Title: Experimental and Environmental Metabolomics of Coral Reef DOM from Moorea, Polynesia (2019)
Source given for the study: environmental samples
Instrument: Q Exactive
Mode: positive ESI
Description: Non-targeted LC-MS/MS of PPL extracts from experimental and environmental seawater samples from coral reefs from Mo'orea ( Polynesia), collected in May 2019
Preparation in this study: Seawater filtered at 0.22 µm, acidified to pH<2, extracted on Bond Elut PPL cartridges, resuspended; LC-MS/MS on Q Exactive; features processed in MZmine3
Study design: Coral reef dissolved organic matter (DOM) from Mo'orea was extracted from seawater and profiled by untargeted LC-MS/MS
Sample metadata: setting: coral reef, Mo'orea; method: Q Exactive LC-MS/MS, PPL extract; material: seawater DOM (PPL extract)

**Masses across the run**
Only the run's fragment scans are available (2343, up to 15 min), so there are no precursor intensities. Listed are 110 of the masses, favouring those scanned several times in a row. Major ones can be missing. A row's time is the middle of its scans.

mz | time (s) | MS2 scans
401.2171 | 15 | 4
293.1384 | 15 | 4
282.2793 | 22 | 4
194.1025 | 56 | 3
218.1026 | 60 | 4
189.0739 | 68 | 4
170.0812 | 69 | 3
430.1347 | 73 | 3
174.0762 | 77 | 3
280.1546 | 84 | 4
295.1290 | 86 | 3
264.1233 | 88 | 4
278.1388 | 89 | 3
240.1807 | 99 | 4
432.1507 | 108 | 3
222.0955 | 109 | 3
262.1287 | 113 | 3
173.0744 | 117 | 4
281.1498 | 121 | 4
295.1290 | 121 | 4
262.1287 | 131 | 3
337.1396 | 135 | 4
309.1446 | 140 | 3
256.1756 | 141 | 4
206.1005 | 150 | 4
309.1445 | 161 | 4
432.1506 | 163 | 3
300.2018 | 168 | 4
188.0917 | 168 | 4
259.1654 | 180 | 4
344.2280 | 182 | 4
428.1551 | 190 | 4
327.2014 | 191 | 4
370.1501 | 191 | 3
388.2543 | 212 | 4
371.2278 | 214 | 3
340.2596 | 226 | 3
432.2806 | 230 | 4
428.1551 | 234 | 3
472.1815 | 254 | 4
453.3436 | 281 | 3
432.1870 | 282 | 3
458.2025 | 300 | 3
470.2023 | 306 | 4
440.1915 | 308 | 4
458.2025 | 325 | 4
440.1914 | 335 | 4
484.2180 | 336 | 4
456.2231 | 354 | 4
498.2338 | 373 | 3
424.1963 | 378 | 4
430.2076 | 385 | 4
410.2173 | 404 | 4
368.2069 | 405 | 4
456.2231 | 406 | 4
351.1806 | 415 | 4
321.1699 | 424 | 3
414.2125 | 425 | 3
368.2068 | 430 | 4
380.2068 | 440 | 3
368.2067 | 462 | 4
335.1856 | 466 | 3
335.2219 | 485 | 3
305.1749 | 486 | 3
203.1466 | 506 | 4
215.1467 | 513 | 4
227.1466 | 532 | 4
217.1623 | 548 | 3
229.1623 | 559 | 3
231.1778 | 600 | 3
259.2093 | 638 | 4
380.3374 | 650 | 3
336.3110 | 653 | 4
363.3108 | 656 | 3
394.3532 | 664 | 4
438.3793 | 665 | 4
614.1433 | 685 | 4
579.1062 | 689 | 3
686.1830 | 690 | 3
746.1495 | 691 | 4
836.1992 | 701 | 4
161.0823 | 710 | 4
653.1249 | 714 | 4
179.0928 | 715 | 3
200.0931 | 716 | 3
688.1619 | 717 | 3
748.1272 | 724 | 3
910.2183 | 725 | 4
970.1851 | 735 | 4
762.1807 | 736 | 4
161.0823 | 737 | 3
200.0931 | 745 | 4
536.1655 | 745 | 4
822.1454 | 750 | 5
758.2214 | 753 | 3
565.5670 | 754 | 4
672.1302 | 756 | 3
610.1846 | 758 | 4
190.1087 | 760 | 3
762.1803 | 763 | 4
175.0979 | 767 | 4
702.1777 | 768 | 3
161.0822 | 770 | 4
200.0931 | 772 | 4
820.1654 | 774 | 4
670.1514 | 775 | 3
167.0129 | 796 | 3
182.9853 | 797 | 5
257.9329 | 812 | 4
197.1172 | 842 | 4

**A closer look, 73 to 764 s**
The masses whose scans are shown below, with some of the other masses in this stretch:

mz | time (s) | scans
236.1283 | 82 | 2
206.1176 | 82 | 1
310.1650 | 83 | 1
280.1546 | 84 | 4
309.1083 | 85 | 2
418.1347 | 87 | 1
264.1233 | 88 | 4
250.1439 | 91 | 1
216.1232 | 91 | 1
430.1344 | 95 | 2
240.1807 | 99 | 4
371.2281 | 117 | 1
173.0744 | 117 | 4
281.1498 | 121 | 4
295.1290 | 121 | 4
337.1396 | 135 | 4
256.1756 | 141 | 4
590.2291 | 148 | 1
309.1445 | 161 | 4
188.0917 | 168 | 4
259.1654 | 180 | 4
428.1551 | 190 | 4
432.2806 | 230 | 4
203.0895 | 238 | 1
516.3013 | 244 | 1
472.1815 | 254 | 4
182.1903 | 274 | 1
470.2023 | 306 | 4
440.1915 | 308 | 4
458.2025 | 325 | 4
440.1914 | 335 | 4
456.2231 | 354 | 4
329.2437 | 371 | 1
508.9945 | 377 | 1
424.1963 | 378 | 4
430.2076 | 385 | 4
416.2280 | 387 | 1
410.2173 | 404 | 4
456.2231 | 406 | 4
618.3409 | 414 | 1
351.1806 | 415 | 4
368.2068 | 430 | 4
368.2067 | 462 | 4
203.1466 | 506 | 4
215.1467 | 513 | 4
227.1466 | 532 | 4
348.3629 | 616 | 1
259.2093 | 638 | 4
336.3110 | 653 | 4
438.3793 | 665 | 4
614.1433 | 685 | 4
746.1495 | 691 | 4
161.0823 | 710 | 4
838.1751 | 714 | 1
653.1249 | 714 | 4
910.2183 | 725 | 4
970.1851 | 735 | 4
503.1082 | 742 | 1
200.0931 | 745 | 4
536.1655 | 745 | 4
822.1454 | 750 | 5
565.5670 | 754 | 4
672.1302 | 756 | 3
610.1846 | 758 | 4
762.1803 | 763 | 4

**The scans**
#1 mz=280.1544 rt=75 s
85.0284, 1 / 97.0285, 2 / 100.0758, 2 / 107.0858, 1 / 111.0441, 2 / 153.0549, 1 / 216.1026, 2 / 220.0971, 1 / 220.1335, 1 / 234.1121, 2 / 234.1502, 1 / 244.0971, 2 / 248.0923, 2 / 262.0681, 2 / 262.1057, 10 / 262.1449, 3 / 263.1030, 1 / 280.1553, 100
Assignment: Best ion formula, uncertain: C15H22NO4+. Confidence 0.85.
Fragment ions: m/z 280.1553 precursor; m/z 262.1449 C15H20NO3+ (loss of H2O); m/z 234.1121 C13H16NO3+ (loss of C2H6O); m/z 220.1335 C13H18NO2+ (loss of C2H4O2); m/z 220.0971 C12H14NO3+ (loss of C3H8O); m/z 216.1026 C13H14NO2+; m/z 153.0549 C8H9O3+; m/z 111.0441 C6H7O2+; m/z 107.0858 C8H11+; m/z 100.0758 C5H10NO+; m/z 97.0285 C5H5O2+; m/z 85.0284 C4H5O2+

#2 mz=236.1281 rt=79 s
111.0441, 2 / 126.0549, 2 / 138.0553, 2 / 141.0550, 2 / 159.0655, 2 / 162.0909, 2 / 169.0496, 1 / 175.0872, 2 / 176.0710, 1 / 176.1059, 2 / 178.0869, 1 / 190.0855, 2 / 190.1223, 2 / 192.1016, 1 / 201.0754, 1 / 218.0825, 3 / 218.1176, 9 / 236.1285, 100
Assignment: C13H18NO3+; most likely C13H17NO3 as [M+H]+. No structure assigned. Confidence 0.86.
Fragment ions: m/z 236.1285 precursor; m/z 218.1176 C13H16NO2+ (loss of H2O); m/z 192.1016 C11H14NO2+ (loss of C2H4O); m/z 190.1223 C12H16NO+ (loss of CH2O2); m/z 190.0855 C11H12NO2+ (loss of C2H6O); m/z 178.0869 C10H12NO2+ (loss of C3H6O); m/z 176.0710 C10H10NO2+ (loss of C3H8O); m/z 162.0909 C10H12NO+ (loss of C3H6O2); m/z 141.0550 C7H9O3+ (loss of C6H9N); m/z 138.0553 C7H8NO2+ (loss of C6H10O); m/z 126.0549 C6H8NO2+; m/z 111.0441 C6H7O2+

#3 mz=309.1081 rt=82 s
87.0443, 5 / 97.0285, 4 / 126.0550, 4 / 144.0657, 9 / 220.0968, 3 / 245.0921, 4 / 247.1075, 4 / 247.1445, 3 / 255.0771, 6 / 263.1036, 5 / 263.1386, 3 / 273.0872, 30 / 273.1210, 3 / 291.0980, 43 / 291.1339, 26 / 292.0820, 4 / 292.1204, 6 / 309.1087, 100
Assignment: C14H17N2O6+; most likely C14H16N2O6 as [M+H]+. No structure assigned. Confidence 0.86.
Fragment ions: m/z 309.1087 precursor; m/z 292.0820 C14H14NO6+ (loss of NH3); m/z 291.0980 C14H15N2O5+ (loss of H2O); m/z 273.0872 C14H13N2O4+ (loss of 2 H2O); m/z 263.1036 C13H15N2O4+ (loss of CH2O2); m/z 255.0771 C14H11N2O3+ (loss of 3 H2O); m/z 247.1075 C13H15N2O3+ (loss of CH2O3); m/z 245.0921 C13H13N2O3+ (loss of CH2O2 + H2O); m/z 220.0968 C12H14NO3+ (loss of C2H3NO3); m/z 144.0657 C6H10NO3+; m/z 126.0550 C6H8NO2+; m/z 97.0285 C5H5O2+; m/z 87.0443 C4H7O2+

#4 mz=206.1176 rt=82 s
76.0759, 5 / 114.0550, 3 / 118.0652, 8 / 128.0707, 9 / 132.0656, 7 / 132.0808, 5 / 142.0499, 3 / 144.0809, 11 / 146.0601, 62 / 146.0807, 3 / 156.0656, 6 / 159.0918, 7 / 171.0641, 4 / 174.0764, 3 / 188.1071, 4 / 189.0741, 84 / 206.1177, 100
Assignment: Best ion formula, uncertain: C12H16NO2+.

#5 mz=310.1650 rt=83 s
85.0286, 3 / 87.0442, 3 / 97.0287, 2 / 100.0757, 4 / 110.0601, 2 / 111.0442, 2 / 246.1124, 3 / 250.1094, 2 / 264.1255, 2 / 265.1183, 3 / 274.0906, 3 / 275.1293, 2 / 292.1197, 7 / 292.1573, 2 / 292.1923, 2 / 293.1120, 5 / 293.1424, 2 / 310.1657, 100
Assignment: Best ion formula, uncertain: C16H24NO5+. Confidence 0.57.
Fragment ions: m/z 310.1657 precursor; m/z 246.1124 C14H16NO3+; m/z 111.0442 C6H7O2+; m/z 110.0601 C6H8NO+; m/z 100.0757 C5H10NO+; m/z 97.0287 C5H5O2+; m/z 87.0442 C4H7O2+; m/z 85.0286 C4H5O2+

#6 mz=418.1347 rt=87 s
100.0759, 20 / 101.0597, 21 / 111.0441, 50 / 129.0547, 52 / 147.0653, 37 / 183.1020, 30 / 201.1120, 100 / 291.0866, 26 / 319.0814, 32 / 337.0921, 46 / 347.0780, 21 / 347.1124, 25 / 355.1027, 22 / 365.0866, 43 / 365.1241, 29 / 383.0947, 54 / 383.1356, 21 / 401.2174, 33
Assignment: Best ion formula, uncertain: C17H24NO11+. Confidence 0.90.
Fragment ions: m/z 365.0866 C17H17O9+ (loss of 2 H2O + NH3); m/z 355.1027 C16H19O9+ (loss of CH5NO2); m/z 337.0921 C16H17O8+; m/z 319.0814 C16H15O7+; m/z 291.0866 C15H15O6+; m/z 201.1120 C10H17O4+; m/z 183.1020 C10H15O3+; m/z 147.0653 C6H11O4+; m/z 129.0547 C6H9O3+; m/z 111.0441 C6H7O2+; m/z 101.0597 C5H9O2+

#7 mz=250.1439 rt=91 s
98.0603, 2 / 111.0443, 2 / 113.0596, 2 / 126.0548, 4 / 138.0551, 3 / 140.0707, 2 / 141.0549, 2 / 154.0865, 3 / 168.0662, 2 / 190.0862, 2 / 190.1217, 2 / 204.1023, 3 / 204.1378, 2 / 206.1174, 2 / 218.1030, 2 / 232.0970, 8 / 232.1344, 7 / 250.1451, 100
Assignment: Composition C14H20NO3+; not identified further. Confidence 0.98.
Fragment ions: m/z 250.1451 precursor; m/z 232.1344 C14H18NO2+ (loss of H2O); m/z 206.1174 C12H16NO2+ (loss of C2H4O); m/z 204.1378 C13H18NO+ (loss of CH2O2); m/z 204.1023 C12H14NO2+ (loss of C2H6O); m/z 190.0862 C11H12NO2+ (loss of C3H8O); m/z 168.0662 C8H10NO3+ (loss of C6H10); m/z 154.0865 C8H12NO2+ (loss of C6H8O); m/z 141.0549 C7H9O3+; m/z 140.0707 C7H10NO2+; m/z 138.0551 C7H8NO2+; m/z 126.0548 C6H8NO2+; m/z 113.0596 C6H9O2+; m/z 111.0443 C6H7O2+; m/z 98.0603 C5H8NO+

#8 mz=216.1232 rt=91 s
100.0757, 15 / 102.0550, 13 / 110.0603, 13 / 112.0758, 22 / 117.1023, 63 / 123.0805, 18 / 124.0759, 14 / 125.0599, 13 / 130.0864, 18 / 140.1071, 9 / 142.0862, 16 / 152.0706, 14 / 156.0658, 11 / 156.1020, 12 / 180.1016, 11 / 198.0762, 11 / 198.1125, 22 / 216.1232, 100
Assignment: C10H18NO4+; most likely C10H17NO4 as [M+H]+. No structure assigned. Confidence 0.71.
Fragment ions: m/z 216.1232 precursor; m/z 198.1125 C10H16NO3+ (loss of H2O); m/z 180.1016 C10H14NO2+ (loss of 2 H2O); m/z 156.1020 C8H14NO2+ (loss of C2H4O2); m/z 156.0658 C7H10NO3+ (loss of C3H8O); m/z 152.0706 C8H10NO2+; m/z 142.0862 C7H12NO2+ (loss of C3H6O2); m/z 140.1071 C8H14NO+ (loss of C2H4O3); m/z 130.0864 C6H12NO2+ (loss of C4H6O2); m/z 125.0599 C7H9O2+ (loss of C3H9NO2); m/z 124.0759 C7H10NO+ (loss of C3H8O3); m/z 123.0805 C8H11O+ (loss of C2H7NO3); m/z 112.0758 C6H10NO+; m/z 110.0603 C6H8NO+; m/z 102.0550 C4H8NO2+; m/z 100.0757 C5H10NO+

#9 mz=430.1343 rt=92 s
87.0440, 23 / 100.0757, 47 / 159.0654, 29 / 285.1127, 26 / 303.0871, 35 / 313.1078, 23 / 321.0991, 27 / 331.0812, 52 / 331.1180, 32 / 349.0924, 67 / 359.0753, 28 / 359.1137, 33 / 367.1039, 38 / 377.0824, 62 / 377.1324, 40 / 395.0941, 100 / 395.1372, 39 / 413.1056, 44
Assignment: Composition C18H24NO11+; not identified further. Confidence 0.99.
Fragment ions: m/z 377.1324 C15H23NO10+•; m/z 367.1039 C17H19O9+ (loss of CH5NO2); m/z 359.0753 C18H15O8+; m/z 349.0924 C17H17O8+; m/z 331.0812 C17H15O7+; m/z 303.0871 C16H15O6+; m/z 285.1127 C17H17O4+; m/z 159.0654 C7H11O4+; m/z 87.0440 C4H7O2+

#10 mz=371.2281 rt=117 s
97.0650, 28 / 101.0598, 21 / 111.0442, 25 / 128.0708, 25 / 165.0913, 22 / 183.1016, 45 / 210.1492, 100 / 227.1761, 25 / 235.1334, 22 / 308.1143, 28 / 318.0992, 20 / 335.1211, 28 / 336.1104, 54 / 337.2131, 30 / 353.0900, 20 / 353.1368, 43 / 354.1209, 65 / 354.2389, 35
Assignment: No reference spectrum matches. No confident formula. Fragments with one fitting formula: 128.0708 C6H10NO2+, 111.0442 C6H7O2+, 101.0598 C5H9O2+, 97.0650 C6H9O+.

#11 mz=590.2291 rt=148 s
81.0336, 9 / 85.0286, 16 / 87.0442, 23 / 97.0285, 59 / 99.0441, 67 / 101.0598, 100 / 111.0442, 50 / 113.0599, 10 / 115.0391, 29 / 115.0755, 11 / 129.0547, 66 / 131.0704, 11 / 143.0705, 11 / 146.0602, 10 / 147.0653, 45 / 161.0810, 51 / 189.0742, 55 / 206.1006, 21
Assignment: Best ion formula, uncertain: C22H40NO17+. Confidence 0.75.
Fragment ions: m/z 161.0810 C7H13O4+; m/z 147.0653 C6H11O4+; m/z 143.0705 C7H11O3+; m/z 131.0704 C6H11O3+; m/z 129.0547 C6H9O3+; m/z 115.0755 C6H11O2+; m/z 115.0391 C5H7O3+; m/z 113.0599 C6H9O2+; m/z 111.0442 C6H7O2+; m/z 101.0598 C5H9O2+; m/z 99.0441 C5H7O2+; m/z 97.0285 C5H5O2+; m/z 87.0442 C4H7O2+; m/z 85.0286 C4H5O2+; m/z 81.0336 C5H5O+

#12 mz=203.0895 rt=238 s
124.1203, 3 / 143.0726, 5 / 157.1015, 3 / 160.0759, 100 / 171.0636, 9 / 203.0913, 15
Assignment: Best ion formula, uncertain: C12H12NO2+. What was isolated is the M+1 isotope of that ion. Confidence 0.82.

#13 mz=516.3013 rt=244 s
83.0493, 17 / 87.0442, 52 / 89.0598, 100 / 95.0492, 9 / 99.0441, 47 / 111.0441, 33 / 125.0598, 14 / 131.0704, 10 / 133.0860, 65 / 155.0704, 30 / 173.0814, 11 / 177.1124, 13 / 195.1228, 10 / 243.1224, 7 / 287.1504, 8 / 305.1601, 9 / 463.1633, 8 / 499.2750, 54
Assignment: Best ion formula, uncertain: C22H46NO12+. Confidence 0.69.
Candidates for C22H42O12 [M+NH4]+, with the chance of each: OCCOCCOCCOCCOC1COC2C(OCCOCCOCCOCCO)COC12 0.28; O=C(CCCCC(=O)OCCOCCOCCOCCO)OCCOCCOCCOCCO 0.06; OCCOCCOCCOCCOCCOC1COC2C(OCCOCCOCCO)COC12 (in silico) 0.03; none of these 0.63
Fragment ions: m/z 499.2750 C22H43O12+ (loss of NH3); m/z 243.1224 C12H19O5+; m/z 195.1228 C8H19O5+; m/z 177.1124 C8H17O4+; m/z 173.0814 C8H13O4+; m/z 155.0704 C8H11O3+; m/z 133.0860 C6H13O3+; m/z 131.0704 C6H11O3+; m/z 125.0598 C7H9O2+; m/z 111.0441 C6H7O2+; m/z 99.0441 C5H7O2+; m/z 95.0492 C6H7O+; m/z 89.0598 C4H9O2+; m/z 87.0442 C4H7O2+; m/z 83.0493 C5H7O+

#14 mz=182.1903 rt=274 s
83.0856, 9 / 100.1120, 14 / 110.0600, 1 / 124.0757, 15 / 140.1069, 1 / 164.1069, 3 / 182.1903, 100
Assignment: Composition C12H24N+; not identified further. Confidence 0.99.
Fragment ions: m/z 182.1903 precursor; m/z 100.1120 C6H14N+ (loss of C6H10); m/z 83.0856 C6H11+ (loss of C6H13N)

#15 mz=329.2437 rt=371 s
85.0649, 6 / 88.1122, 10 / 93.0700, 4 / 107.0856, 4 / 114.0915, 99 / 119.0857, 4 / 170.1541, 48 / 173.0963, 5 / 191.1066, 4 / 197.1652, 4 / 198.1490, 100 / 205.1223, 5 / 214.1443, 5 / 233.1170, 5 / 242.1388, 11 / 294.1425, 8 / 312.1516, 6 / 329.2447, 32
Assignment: Best ion formula, uncertain: C17H33N2O4+. Confidence 0.64.
Fragment ions: m/z 329.2447 precursor; m/z 242.1388 C12H20NO4+ (loss of C5H13N); m/z 214.1443 C11H20NO3+; m/z 198.1490 C11H20NO2+; m/z 197.1652 C11H21N2O+; m/z 173.0963 C12H13O+; m/z 170.1541 C10H20NO+; m/z 119.0857 C9H11+; m/z 114.0915 C6H12NO+; m/z 107.0856 C8H11+; m/z 93.0700 C7H9+; m/z 88.1122 C5H14N+; m/z 85.0649 C5H9O+

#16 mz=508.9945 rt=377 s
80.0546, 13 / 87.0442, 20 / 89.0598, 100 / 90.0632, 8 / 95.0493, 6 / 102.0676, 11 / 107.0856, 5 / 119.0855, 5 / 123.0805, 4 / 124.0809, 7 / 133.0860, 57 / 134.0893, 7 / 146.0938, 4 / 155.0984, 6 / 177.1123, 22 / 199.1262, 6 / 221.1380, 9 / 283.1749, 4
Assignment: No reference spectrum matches. No confident formula. Fragments with one fitting formula: 133.0860 C6H13O3+, 119.0855 C9H11+, 95.0493 C6H7O+, 89.0598 C4H9O2+, 87.0442 C4H7O2+. Often a marker: 133.0860 (polyethylene glycol unit), 89.0598 (polyethylene glycol unit); isomers are possible.

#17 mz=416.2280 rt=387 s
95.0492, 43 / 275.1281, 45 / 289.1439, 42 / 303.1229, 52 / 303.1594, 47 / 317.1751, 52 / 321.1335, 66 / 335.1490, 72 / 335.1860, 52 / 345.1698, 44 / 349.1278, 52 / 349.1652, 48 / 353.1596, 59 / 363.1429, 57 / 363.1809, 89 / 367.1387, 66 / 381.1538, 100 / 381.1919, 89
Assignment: C20H34NO8+; most likely C20H30O8 as [M+NH4]+. No structure assigned. Confidence 0.95.
Fragment ions: m/z 381.1919 C20H29O7+ (loss of H2O + NH3); m/z 363.1809 C20H27O6+ (loss of 2 H2O + NH3); m/z 353.1596 C18H25O7+; m/z 349.1652 C19H25O6+; m/z 345.1698 C20H25O5+; m/z 335.1860 C19H27O5+; m/z 335.1490 C18H23O6+; m/z 321.1335 C17H21O6+; m/z 317.1751 C19H25O4+; m/z 303.1594 C18H23O4+; m/z 303.1229 C17H19O5+; m/z 289.1439 C17H21O4+; m/z 95.0492 C6H7O+

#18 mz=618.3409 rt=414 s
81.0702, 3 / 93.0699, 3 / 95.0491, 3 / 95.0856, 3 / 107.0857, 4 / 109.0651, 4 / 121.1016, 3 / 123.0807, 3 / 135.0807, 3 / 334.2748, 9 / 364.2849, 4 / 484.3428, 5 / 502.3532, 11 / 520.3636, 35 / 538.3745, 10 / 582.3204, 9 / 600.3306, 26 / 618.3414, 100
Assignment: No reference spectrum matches. No confident formula. Losses from the precursor: H2O to 600.3306, 2 H2O to 582.3204, HPO3 to 538.3745, H3PO4 to 520.3636. Fragments with one fitting formula: 135.0807 C9H11O+, 123.0807 C8H11O+, 121.1016 C9H13+, 109.0651 C7H9O+, 107.0857 C8H11+, 95.0856 C7H11+, 95.0491 C6H7O+, 93.0699 C7H9+, 81.0702 C6H9+.

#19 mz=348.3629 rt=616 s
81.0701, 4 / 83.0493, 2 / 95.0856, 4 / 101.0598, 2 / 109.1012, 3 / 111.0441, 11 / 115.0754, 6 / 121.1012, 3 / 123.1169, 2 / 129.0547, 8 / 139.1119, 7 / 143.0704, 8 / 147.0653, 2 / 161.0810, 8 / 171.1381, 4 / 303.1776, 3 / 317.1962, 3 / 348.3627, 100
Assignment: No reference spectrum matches. No confident formula. Fragments with one fitting formula: 143.0704 C7H11O3+, 139.1119 C9H15O+, 129.0547 C6H9O3+, 123.1169 C9H15+, 121.1012 C9H13+, 115.0754 C6H11O2+, 111.0441 C6H7O2+, 109.1012 C8H13+, 101.0598 C5H9O2+, 95.0856 C7H11+, 83.0493 C5H7O+, 81.0701 C6H9+.

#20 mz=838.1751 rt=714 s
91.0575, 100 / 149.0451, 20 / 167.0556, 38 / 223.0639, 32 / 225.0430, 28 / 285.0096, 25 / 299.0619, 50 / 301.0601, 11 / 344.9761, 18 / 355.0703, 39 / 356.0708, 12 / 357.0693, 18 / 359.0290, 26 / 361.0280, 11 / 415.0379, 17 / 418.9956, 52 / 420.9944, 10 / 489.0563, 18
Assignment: Likely siloxane background ion. Confidence 0.95.

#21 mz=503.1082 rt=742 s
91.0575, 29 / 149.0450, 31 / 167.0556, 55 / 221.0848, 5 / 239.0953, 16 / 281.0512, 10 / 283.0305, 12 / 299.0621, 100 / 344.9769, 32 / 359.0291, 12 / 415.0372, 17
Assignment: Likely siloxane background ion. Confidence 0.95.

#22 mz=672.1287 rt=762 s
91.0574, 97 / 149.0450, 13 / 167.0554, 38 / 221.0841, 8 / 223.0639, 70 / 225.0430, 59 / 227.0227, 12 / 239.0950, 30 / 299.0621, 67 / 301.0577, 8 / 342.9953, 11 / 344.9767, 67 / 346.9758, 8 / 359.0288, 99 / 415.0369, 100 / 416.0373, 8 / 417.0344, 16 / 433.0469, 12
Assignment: Likely siloxane background ion. Confidence 0.95.

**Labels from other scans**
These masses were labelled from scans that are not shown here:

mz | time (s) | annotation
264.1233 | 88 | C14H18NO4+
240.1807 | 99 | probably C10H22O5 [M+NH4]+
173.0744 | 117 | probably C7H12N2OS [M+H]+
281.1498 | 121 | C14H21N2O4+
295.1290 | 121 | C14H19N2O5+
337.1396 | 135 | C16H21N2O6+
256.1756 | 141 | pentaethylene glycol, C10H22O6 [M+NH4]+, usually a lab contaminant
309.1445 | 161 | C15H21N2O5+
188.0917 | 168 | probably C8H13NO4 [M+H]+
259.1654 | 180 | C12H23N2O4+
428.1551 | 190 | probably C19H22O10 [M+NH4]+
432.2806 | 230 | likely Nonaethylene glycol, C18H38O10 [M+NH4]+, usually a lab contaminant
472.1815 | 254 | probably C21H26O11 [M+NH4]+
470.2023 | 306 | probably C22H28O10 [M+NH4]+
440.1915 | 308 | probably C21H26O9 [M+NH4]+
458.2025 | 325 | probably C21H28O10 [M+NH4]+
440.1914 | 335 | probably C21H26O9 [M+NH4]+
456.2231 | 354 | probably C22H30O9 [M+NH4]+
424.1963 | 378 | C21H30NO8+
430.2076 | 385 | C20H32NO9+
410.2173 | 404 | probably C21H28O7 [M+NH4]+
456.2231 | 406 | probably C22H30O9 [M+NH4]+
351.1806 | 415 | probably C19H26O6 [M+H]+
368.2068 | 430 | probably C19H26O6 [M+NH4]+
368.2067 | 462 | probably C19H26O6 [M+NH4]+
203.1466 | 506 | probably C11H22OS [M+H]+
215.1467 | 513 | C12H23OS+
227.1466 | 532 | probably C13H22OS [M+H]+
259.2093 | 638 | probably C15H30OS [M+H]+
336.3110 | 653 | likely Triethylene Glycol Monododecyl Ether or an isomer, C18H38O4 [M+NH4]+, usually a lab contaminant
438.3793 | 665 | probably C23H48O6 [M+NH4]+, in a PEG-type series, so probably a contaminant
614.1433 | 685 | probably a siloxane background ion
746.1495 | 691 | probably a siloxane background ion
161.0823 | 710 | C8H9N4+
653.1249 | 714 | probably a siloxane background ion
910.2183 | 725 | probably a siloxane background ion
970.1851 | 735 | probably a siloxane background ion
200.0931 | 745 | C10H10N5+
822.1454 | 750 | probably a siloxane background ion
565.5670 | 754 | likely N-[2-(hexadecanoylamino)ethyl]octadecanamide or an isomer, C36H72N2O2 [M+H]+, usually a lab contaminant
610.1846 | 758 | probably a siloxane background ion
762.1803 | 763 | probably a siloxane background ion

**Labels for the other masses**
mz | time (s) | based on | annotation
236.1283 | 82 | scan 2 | probably C13H17NO3 [M+H]+
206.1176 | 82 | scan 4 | tentatively C12H16NO2+
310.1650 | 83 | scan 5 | tentatively C16H24NO5+
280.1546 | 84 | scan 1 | tentatively C15H22NO4+
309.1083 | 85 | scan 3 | probably C14H16N2O6 [M+H]+
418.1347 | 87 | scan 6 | tentatively C17H24NO11+
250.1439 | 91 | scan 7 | C14H20NO3+
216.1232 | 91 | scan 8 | probably C10H17NO4 [M+H]+
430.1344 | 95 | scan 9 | C18H24NO11+
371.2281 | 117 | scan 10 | unknown
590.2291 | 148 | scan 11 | tentatively C22H40NO17+
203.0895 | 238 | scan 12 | perhaps an isotope peak of C12H12NO2+
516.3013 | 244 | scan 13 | tentatively C22H46NO12+, in a PEG-type series, so probably a contaminant
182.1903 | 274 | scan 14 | C12H24N+
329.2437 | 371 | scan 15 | tentatively C17H33N2O4+
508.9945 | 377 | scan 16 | unknown
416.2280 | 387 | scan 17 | probably C20H30O8 [M+NH4]+
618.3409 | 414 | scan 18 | unknown
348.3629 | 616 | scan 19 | unknown
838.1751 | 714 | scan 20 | probably a siloxane background ion
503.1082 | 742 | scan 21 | probably a siloxane background ion
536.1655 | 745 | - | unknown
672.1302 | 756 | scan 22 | probably a siloxane background ion